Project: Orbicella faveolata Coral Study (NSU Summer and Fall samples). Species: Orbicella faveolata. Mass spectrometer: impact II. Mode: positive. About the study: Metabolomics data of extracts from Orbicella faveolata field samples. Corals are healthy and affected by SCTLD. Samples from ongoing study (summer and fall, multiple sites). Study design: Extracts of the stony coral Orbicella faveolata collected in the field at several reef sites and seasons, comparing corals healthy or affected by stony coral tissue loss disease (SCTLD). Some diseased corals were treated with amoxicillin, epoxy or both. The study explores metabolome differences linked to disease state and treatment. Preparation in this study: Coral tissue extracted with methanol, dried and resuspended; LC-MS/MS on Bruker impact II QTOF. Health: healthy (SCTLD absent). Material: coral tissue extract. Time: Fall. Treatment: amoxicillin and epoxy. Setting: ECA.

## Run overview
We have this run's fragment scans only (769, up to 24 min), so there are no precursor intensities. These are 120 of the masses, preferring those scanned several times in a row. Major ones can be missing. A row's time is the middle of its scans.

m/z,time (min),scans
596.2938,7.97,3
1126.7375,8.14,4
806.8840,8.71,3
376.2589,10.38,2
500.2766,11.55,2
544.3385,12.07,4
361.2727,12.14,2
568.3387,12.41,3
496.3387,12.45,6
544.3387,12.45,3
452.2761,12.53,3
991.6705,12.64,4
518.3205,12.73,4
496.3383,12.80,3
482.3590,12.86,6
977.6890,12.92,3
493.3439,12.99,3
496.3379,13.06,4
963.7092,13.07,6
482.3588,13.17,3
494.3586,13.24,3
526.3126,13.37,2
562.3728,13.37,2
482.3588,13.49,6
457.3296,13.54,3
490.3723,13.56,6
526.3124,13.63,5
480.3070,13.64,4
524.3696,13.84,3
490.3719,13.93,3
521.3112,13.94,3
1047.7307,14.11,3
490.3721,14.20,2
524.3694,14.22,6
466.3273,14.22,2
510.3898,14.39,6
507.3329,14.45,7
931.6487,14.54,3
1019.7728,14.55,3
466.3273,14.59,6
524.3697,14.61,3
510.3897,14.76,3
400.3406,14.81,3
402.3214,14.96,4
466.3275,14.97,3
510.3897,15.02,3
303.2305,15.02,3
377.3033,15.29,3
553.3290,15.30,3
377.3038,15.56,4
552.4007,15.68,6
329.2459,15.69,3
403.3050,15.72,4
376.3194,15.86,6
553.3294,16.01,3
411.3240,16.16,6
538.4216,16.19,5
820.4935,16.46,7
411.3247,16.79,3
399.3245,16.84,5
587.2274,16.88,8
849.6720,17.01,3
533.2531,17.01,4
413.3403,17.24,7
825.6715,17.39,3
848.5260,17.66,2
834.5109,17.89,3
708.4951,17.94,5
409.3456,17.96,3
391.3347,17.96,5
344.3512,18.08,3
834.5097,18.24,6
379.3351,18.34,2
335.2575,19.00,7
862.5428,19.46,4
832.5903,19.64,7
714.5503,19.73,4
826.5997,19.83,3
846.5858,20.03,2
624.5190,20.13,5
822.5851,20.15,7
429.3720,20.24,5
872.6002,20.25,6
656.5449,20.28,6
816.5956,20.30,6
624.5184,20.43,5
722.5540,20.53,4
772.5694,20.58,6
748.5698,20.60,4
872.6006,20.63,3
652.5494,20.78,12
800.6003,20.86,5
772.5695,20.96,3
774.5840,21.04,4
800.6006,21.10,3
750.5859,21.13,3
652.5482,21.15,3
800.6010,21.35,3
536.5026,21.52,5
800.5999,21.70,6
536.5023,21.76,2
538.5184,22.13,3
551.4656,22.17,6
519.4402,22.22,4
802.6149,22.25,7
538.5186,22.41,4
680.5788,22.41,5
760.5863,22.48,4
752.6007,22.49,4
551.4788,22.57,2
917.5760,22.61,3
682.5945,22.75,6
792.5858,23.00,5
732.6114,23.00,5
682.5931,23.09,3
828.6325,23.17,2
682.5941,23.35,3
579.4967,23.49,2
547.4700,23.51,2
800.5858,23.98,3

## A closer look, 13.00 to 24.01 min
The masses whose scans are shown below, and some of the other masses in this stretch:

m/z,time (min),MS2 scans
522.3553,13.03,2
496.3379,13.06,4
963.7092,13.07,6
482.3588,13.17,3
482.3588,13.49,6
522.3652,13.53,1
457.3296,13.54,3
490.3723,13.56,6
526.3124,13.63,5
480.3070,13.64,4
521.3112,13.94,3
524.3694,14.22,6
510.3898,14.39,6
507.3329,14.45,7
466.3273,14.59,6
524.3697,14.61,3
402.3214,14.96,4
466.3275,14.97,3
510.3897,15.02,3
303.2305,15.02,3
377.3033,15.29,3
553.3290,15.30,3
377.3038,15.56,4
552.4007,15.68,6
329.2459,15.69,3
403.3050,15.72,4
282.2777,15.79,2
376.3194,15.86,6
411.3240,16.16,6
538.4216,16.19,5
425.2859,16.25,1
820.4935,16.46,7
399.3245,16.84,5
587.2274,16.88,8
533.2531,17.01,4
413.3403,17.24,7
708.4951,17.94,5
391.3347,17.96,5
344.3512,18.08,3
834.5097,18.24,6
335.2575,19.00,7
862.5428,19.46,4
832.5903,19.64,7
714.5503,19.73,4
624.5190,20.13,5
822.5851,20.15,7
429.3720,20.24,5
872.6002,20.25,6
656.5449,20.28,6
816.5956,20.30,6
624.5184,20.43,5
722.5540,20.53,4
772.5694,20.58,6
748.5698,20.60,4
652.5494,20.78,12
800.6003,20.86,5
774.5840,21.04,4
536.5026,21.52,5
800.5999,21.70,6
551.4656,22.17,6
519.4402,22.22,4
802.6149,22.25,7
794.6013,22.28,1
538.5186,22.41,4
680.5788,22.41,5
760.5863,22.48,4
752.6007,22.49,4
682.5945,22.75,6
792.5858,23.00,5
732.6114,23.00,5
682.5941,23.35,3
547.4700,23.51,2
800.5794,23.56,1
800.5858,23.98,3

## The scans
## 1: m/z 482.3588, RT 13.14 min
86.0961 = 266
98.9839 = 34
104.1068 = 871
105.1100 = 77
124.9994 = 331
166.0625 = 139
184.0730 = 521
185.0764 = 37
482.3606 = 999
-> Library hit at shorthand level: LPC O-16:0 | C24H52NO6P | [M+H]+. (ether lysophosphatidylcholine).
Annotated peaks:
- 86.0961 C5H12N+
- 98.9839 H4O4P+
- 104.1068 C5H14NO+
- 124.9994 C2H6O4P+
- 166.0625 C5H13NO3P+
- 482.3606 C24H53NO6P+ precursor

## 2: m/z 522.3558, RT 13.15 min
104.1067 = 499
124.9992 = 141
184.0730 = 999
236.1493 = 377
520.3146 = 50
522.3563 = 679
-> Level 3: LPC 18:1 | C26H52NO7P | [M+H]+.
Annotated peaks:
- 104.1067 C5H14NO+
- 124.9992 C2H6O4P+
- 522.3563 C26H53NO7P+ precursor

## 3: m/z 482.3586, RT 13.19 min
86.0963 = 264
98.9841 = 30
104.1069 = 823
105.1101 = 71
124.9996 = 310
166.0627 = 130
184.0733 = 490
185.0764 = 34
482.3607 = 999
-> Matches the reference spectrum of LPC O-16:0: C24H52NO6P, ion [M+H]+. Branching and the place of the chain on the backbone are not determined. Class: ether lysophosphatidylcholine.
Annotated peaks:
- 86.0963 C5H12N+
- 98.9841 H4O4P+
- 104.1069 C5H14NO+
- 124.9996 C2H6O4P+
- 166.0627 C5H13NO3P+
- 482.3607 C24H53NO6P+ precursor

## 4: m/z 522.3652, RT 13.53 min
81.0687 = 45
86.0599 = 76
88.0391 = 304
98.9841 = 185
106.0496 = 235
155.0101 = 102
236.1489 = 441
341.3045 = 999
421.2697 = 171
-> Fragments with one fitting formula: 106.0496 C3H8NO3+, 88.0391 C3H6NO2+, 86.0599 C4H8NO+.

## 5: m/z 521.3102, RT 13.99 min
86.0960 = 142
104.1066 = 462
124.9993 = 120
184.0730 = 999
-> Fragments with one fitting formula: 104.1066 C5H14NO+, 86.0960 C5H12N+. Often a marker: 104.1066 (choline); isomers are possible.

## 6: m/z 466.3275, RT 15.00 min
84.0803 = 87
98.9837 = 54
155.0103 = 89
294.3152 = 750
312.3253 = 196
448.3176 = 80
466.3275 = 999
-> C23H49NO6P+; most likely C23H48NO6P as [M+H]+. No structure assigned. Estimated probability 0.95. Class: Glycerophospholipids.
Annotated peaks:
- 84.0803 C5H10N+
- 98.9837 H4O4P+
- 155.0103 C3H8O5P+
- 294.3152 C20H40N+
- 312.3253 C20H42NO+
- 448.3176 C23H47NO5P+ (H2O lost)
- 466.3275 C23H49NO6P+ precursor

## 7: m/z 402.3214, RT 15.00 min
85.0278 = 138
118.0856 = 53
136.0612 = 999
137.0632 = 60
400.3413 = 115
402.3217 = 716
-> C23H40N5O+; most likely C23H39N5O as [M+H]+. No structure assigned. Estimated probability 0.98.
Annotated peaks:
- 136.0612 C5H6N5+
- 402.3217 C23H40N5O+ precursor
Chance of each structure for C23H39N5O [M+H]+:
- CCCCCCCCCCCCCCCCCC(=O)Nc1ncnc2nc[nH]c12 (in silico): 20%
- something else: 80%

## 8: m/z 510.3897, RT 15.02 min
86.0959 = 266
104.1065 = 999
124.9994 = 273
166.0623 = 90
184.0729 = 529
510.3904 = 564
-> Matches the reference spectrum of LPC O-18:0: C26H56NO6P, ion [M+H]+. Compound class: ether lysophosphatidylcholine.
Annotated peaks:
- 86.0959 C5H12N+
- 104.1065 C5H14NO+
- 124.9994 C2H6O4P+
- 166.0623 C5H13NO3P+
- 510.3904 C26H57NO6P+ precursor

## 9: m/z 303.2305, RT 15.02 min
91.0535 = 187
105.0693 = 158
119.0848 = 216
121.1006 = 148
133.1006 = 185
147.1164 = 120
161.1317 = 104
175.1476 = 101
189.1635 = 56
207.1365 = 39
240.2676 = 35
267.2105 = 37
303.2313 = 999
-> Composition C20H31O2+; not identified further. Estimated probability 1.00.
Annotated peaks:
- 91.0535 C7H7+
- 105.0693 C8H9+
- 119.0848 C9H11+
- 121.1006 C9H13+
- 133.1006 C10H13+
- 147.1164 C11H15+
- 161.1317 C12H17+
- 175.1476 C13H19+
- 189.1635 C14H21+
- 267.2105 C20H27+ (2 H2O lost)
- 303.2313 C20H31O2+ precursor

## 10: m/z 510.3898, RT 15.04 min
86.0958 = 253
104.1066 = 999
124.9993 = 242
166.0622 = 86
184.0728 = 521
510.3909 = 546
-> Lipid LPC O-18:0 (C26H56NO6P, [M+H]+), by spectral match. Belongs to ether lysophosphatidylcholine.
Annotated peaks:
- 86.0958 C5H12N+
- 104.1066 C5H14NO+
- 124.9993 C2H6O4P+
- 166.0622 C5H13NO3P+
- 510.3909 C26H57NO6P+ precursor

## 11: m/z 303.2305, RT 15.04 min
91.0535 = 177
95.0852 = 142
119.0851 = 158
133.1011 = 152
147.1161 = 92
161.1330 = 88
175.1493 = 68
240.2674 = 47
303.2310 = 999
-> Composition C20H31O2+; not identified further. Estimated probability 1.00.
Annotated peaks:
- 91.0535 C7H7+
- 95.0852 C7H11+
- 119.0851 C9H11+
- 133.1011 C10H13+
- 147.1161 C11H15+
- 161.1330 C12H17+
- 303.2310 C20H31O2+ precursor

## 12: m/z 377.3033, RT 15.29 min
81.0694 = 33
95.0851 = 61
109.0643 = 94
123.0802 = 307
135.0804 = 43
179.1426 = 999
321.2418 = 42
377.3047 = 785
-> Tentative composition C24H41O3+. Estimated probability 0.84.
Annotated peaks:
- 95.0851 C7H11+
- 109.0643 C7H9O+
- 123.0802 C8H11O+
- 135.0804 C9H11O+
- 179.1426 C12H19O+
- 321.2418 C20H33O3+ (C4H8 lost)
- 377.3047 C24H41O3+ precursor

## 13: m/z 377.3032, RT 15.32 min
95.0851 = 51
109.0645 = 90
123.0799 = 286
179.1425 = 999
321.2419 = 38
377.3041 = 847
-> Tentative composition C24H41O3+. Estimated probability 0.84.
Annotated peaks:
- 95.0851 C7H11+
- 109.0645 C7H9O+
- 123.0799 C8H11O+
- 179.1425 C12H19O+
- 377.3041 C24H41O3+ precursor

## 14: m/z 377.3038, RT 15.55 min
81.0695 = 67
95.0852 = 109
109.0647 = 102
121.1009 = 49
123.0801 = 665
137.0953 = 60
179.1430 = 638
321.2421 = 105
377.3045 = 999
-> Tentative composition C24H41O3+. Estimated probability 0.84.
Annotated peaks:
- 81.0695 C6H9+
- 95.0852 C7H11+
- 109.0647 C7H9O+
- 121.1009 C9H13+
- 123.0801 C8H11O+
- 137.0953 C9H13O+
- 179.1430 C12H19O+
- 321.2421 C20H33O3+ (C4H8 lost)
- 377.3045 C24H41O3+ precursor

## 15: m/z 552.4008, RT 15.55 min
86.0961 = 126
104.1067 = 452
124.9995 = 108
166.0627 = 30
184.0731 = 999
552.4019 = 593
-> Fragments are those of a lysophosphatidylcholine. Mass fits LPC 20:0, C28H58NO7P, as [M+H]+. Branching and the place of the chain on the backbone are not determined.
Annotated peaks:
- 86.0961 C5H12N+
- 104.1067 C5H14NO+
- 124.9995 C2H6O4P+
- 552.4019 C28H59NO7P+ precursor

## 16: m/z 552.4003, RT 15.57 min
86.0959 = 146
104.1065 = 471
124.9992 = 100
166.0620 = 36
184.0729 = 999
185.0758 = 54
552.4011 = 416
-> LPC 20:0, C28H58NO7P, [M+H]+; lysophosphatidylcholine by its class-specific fragments.
Annotated peaks:
- 86.0959 C5H12N+
- 104.1065 C5H14NO+
- 124.9992 C2H6O4P+
- 552.4011 C28H59NO7P+ precursor

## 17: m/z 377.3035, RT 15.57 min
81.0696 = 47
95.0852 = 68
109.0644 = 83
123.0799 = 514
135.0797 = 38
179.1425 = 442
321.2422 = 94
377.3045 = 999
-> Tentative composition C24H41O3+. Estimated probability 0.84.
Annotated peaks:
- 81.0696 C6H9+
- 95.0852 C7H11+
- 109.0644 C7H9O+
- 123.0799 C8H11O+
- 135.0797 C9H11O+
- 179.1425 C12H19O+
- 321.2422 C20H33O3+ (C4H8 lost)
- 377.3045 C24H41O3+ precursor

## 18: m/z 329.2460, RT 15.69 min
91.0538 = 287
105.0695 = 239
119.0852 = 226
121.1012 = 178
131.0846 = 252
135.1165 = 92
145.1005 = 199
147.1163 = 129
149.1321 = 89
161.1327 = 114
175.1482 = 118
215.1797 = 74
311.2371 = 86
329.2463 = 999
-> Composition C22H33O2+; not identified further. Estimated probability 1.00.
Annotated peaks:
- 91.0538 C7H7+
- 105.0695 C8H9+
- 119.0852 C9H11+
- 121.1012 C9H13+
- 131.0846 C10H11+
- 135.1165 C10H15+
- 145.1005 C11H13+
- 147.1163 C11H15+
- 149.1321 C11H17+
- 161.1327 C12H17+
- 175.1482 C13H19+
- 215.1797 C16H23+
- 311.2371 C22H31O+ (H2O lost)
- 329.2463 C22H33O2+ precursor

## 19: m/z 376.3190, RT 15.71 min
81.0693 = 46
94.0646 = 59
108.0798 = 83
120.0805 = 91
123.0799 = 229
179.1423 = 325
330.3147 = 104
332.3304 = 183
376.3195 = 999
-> Composition C24H42NO2+; not identified further. Estimated probability 0.95.
Annotated peaks:
- 81.0693 C6H9+
- 94.0646 C6H8N+
- 108.0798 C7H10N+
- 120.0805 C8H10N+
- 123.0799 C8H11O+
- 179.1423 C12H19O+
- 330.3147 C23H40N+ (CH2O2 lost)
- 332.3304 C23H42N+ (CO2 lost)
- 376.3195 C24H42NO2+ precursor
Chance of each structure for C24H41NO2 [M+H]+:
- 4-(heptadecylamino)benzoic acid, CCCCCCCCCCCCCCCCCNc1ccc(C(=O)O)cc1: 24%
- 2-(4-aminophenyl)octadecanoic acid, CCCCCCCCCCCCCCCCC(C(=O)O)c1ccc(N)cc1: 8%
- 2-[4-(hexadecylamino)phenyl]acetic acid, CCCCCCCCCCCCCCCCNc1ccc(CC(=O)O)cc1: 7%
- 4-(15-methylhexadecylamino)benzoic acid, CC(C)CCCCCCCCCCCCCCNc1ccc(C(=O)O)cc1: 6%
- something else: 55%

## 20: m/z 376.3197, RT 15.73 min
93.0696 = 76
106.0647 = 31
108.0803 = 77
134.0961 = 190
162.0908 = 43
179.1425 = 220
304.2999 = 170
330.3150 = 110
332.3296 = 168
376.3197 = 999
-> Composition C24H42NO2+; not identified further. Estimated probability 0.98.
Annotated peaks:
- 93.0696 C7H9+
- 106.0647 C7H8N+
- 108.0803 C7H10N+
- 134.0961 C9H12N+
- 162.0908 C10H12NO+
- 179.1425 C12H19O+
- 304.2999 C21H38N+ (C3H4O2 lost)
- 330.3150 C23H40N+ (CH2O2 lost)
- 332.3296 C23H42N+ (CO2 lost)
- 376.3197 C24H42NO2+ precursor

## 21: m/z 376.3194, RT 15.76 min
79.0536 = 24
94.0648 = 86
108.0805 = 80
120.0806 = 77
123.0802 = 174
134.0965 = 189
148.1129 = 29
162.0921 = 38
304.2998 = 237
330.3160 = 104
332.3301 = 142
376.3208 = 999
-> Composition C24H42NO2+; not identified further. Estimated probability 0.98.
Annotated peaks:
- 79.0536 C6H7+
- 94.0648 C6H8N+
- 108.0805 C7H10N+
- 120.0806 C8H10N+
- 123.0802 C8H11O+
- 134.0965 C9H12N+
- 304.2998 C21H38N+ (C3H4O2 lost)
- 330.3160 C23H40N+ (CH2O2 lost)
- 332.3301 C23H42N+ (CO2 lost)
- 376.3208 C24H42NO2+ precursor

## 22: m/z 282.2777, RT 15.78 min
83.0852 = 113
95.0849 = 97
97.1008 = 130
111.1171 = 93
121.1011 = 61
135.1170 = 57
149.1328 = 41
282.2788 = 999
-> Composition C18H36NO+; not identified further. Estimated probability 1.00. Class: Fatty Acyls.
Annotated peaks:
- 83.0852 C6H11+
- 95.0849 C7H11+
- 97.1008 C7H13+
- 111.1171 C8H15+
- 121.1011 C9H13+
- 135.1170 C10H15+
- 149.1328 C11H17+
- 282.2788 C18H36NO+ precursor

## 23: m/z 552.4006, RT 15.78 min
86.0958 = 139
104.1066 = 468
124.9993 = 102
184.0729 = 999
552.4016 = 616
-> lysophosphatidylcholine; LPC 20:0; C28H58NO7P; [M+H]+. Branching and the place of the chain on the backbone are not determined.
Annotated peaks:
- 86.0958 C5H12N+
- 104.1066 C5H14NO+
- 124.9993 C2H6O4P+
- 552.4016 C28H59NO7P+ precursor

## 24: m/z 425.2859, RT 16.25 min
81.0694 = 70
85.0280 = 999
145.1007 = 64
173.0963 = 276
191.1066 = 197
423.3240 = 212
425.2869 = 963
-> Tentative formulas, best first: C22H42NaO6+, score 0.16. Fragments with one fitting formula: 145.1007 C11H13+, 85.0280 C4H5O2+, 81.0694 C6H9+.

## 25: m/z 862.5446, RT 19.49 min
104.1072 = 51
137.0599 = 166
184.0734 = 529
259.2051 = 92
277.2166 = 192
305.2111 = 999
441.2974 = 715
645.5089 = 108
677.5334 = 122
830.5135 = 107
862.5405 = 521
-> Tentative composition C44H81NO13P+. Estimated probability 0.52.
Annotated peaks:
- 104.1072 C5H14NO+
- 137.0599 C8H9O2+
- 259.2051 C18H27O+
- 277.2166 C18H29O2+
- 305.2111 C19H29O3+
- 645.5089 C40H69O6+
- 677.5334 C41H73O7+
- 830.5135 C43H77NO12P+ (CH4O lost)
- 862.5405 C44H81NO13P+ precursor
Chance of each structure for C44H80NO13P [M+H]+:
- CCCCCCCCCCCCCCCCCC(=O)OCC(COP(=O)(O)OCC(N)C(=O)O)OC(=O)CCCCCCC1C(O)CC(=O)C1C=CC(O)CCCCC: 7%
- CCCCCCCCCCCCCCCCCC(=O)OC(COC(=O)CCCCCCC1C(=O)CC(O)C1C=CC(O)CCCCC)COP(=O)(O)OCC(N)C(=O)O: 5%
- something else: 88%

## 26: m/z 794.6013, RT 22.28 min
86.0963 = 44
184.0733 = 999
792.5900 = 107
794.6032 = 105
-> C46H85NO7P+; most likely C46H84NO7P as [M+H]+. No structure assigned. Estimated probability 0.90. Class: Glycerophospholipids.
Annotated peaks:
- 86.0963 C5H12N+
- 794.6032 C46H85NO7P+ precursor

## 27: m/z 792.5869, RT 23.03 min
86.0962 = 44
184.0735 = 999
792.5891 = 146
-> Probably PC O-38:6, C46H82NO7P, as [M+H]+. Estimated probability 0.80.
Annotated peaks:
- 86.0962 C5H12N+
- 792.5891 C46H83NO7P+ precursor

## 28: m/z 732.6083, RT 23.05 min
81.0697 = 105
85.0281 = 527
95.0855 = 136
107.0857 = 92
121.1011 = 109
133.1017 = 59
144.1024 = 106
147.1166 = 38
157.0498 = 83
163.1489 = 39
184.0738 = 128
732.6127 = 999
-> Fragments with one fitting formula: 147.1166 C11H15+, 121.1011 C9H13+, 107.0857 C8H11+, 95.0855 C7H11+, 85.0281 C4H5O2+, 81.0697 C6H9+.

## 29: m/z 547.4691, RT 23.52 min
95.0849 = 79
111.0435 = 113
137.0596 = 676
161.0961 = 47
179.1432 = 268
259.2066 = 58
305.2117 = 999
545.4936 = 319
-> Fragments with one fitting formula: 137.0596 C8H9O2+, 111.0435 C6H7O2+, 95.0849 C7H11+.

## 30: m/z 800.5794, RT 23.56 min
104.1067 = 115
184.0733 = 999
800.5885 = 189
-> Probably PC 36:3;O, C44H82NO9P, as [M+H]+. This scan alone may not settle the call. Estimated probability 0.74.
Annotated peaks:
- 104.1067 C5H14NO+

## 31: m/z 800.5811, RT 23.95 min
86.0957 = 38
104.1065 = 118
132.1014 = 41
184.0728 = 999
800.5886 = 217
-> Tentatively the lipid PC 36:3;O (C44H82NO9P, [M+H]+). Estimated probability 0.64.
Annotated peaks:
- 104.1065 C5H14NO+
- 132.1014 C6H14NO2+

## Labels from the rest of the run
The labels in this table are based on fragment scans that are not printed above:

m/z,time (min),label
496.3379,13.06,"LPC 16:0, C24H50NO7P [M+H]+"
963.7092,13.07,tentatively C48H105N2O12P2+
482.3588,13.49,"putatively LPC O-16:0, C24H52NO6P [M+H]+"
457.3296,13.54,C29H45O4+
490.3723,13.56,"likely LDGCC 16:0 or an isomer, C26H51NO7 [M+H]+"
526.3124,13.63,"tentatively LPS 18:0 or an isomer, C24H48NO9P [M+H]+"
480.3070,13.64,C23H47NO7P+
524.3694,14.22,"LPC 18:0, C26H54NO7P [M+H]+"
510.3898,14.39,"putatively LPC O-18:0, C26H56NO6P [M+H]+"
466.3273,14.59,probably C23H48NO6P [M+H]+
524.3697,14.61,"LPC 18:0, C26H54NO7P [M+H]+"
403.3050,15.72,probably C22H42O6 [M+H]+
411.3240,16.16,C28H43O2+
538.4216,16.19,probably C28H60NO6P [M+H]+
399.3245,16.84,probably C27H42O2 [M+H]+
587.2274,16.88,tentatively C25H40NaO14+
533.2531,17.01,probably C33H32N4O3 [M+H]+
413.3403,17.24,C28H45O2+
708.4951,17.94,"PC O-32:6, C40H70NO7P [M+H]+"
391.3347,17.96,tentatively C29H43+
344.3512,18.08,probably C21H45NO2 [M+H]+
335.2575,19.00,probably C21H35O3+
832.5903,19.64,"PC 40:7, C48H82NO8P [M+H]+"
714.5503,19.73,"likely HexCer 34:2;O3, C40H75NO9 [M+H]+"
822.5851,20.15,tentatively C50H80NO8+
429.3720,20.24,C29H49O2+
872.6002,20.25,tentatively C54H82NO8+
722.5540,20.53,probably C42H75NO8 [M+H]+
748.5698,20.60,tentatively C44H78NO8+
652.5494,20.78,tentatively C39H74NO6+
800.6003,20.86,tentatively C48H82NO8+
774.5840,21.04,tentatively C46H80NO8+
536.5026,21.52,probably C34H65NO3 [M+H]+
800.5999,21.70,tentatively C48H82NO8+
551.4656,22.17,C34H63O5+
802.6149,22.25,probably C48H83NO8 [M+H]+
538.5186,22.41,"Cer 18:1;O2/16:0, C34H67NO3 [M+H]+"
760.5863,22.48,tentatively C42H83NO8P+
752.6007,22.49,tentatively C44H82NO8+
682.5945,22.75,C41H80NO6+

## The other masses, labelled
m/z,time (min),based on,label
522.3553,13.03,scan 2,"LPC 18:1, C26H52NO7P [M+H]+"
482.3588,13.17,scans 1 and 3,"putatively LPC O-16:0, C24H52NO6P [M+H]+"
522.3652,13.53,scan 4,unassigned
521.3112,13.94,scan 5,unassigned
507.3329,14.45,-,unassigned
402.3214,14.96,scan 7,probably C23H39N5O [M+H]+
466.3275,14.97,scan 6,probably C23H48NO6P [M+H]+
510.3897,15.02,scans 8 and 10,"putatively LPC O-18:0, C26H56NO6P [M+H]+"
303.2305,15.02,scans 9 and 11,C20H31O2+
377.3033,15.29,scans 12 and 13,tentatively C24H41O3+
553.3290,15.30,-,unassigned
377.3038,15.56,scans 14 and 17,tentatively C24H41O3+
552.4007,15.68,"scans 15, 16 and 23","LPC 20:0, C28H58NO7P [M+H]+"
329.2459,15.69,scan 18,C22H33O2+
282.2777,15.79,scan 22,C18H36NO+
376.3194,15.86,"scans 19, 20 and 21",C24H42NO2+
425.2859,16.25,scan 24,unassigned
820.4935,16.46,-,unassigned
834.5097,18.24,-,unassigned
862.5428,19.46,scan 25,tentatively C44H81NO13P+
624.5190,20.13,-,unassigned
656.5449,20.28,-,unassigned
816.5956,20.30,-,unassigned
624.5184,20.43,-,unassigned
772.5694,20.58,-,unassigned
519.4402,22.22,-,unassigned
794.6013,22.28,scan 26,probably C46H84NO7P [M+H]+
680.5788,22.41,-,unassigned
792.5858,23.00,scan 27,"likely PC O-38:6, C46H82NO7P [M+H]+"
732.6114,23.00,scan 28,unassigned
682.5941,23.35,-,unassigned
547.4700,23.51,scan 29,unassigned
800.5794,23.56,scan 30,"likely PC 36:3;O, C44H82NO9P [M+H]+"
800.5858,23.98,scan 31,"tentatively PC 36:3;O, C44H82NO9P [M+H]+"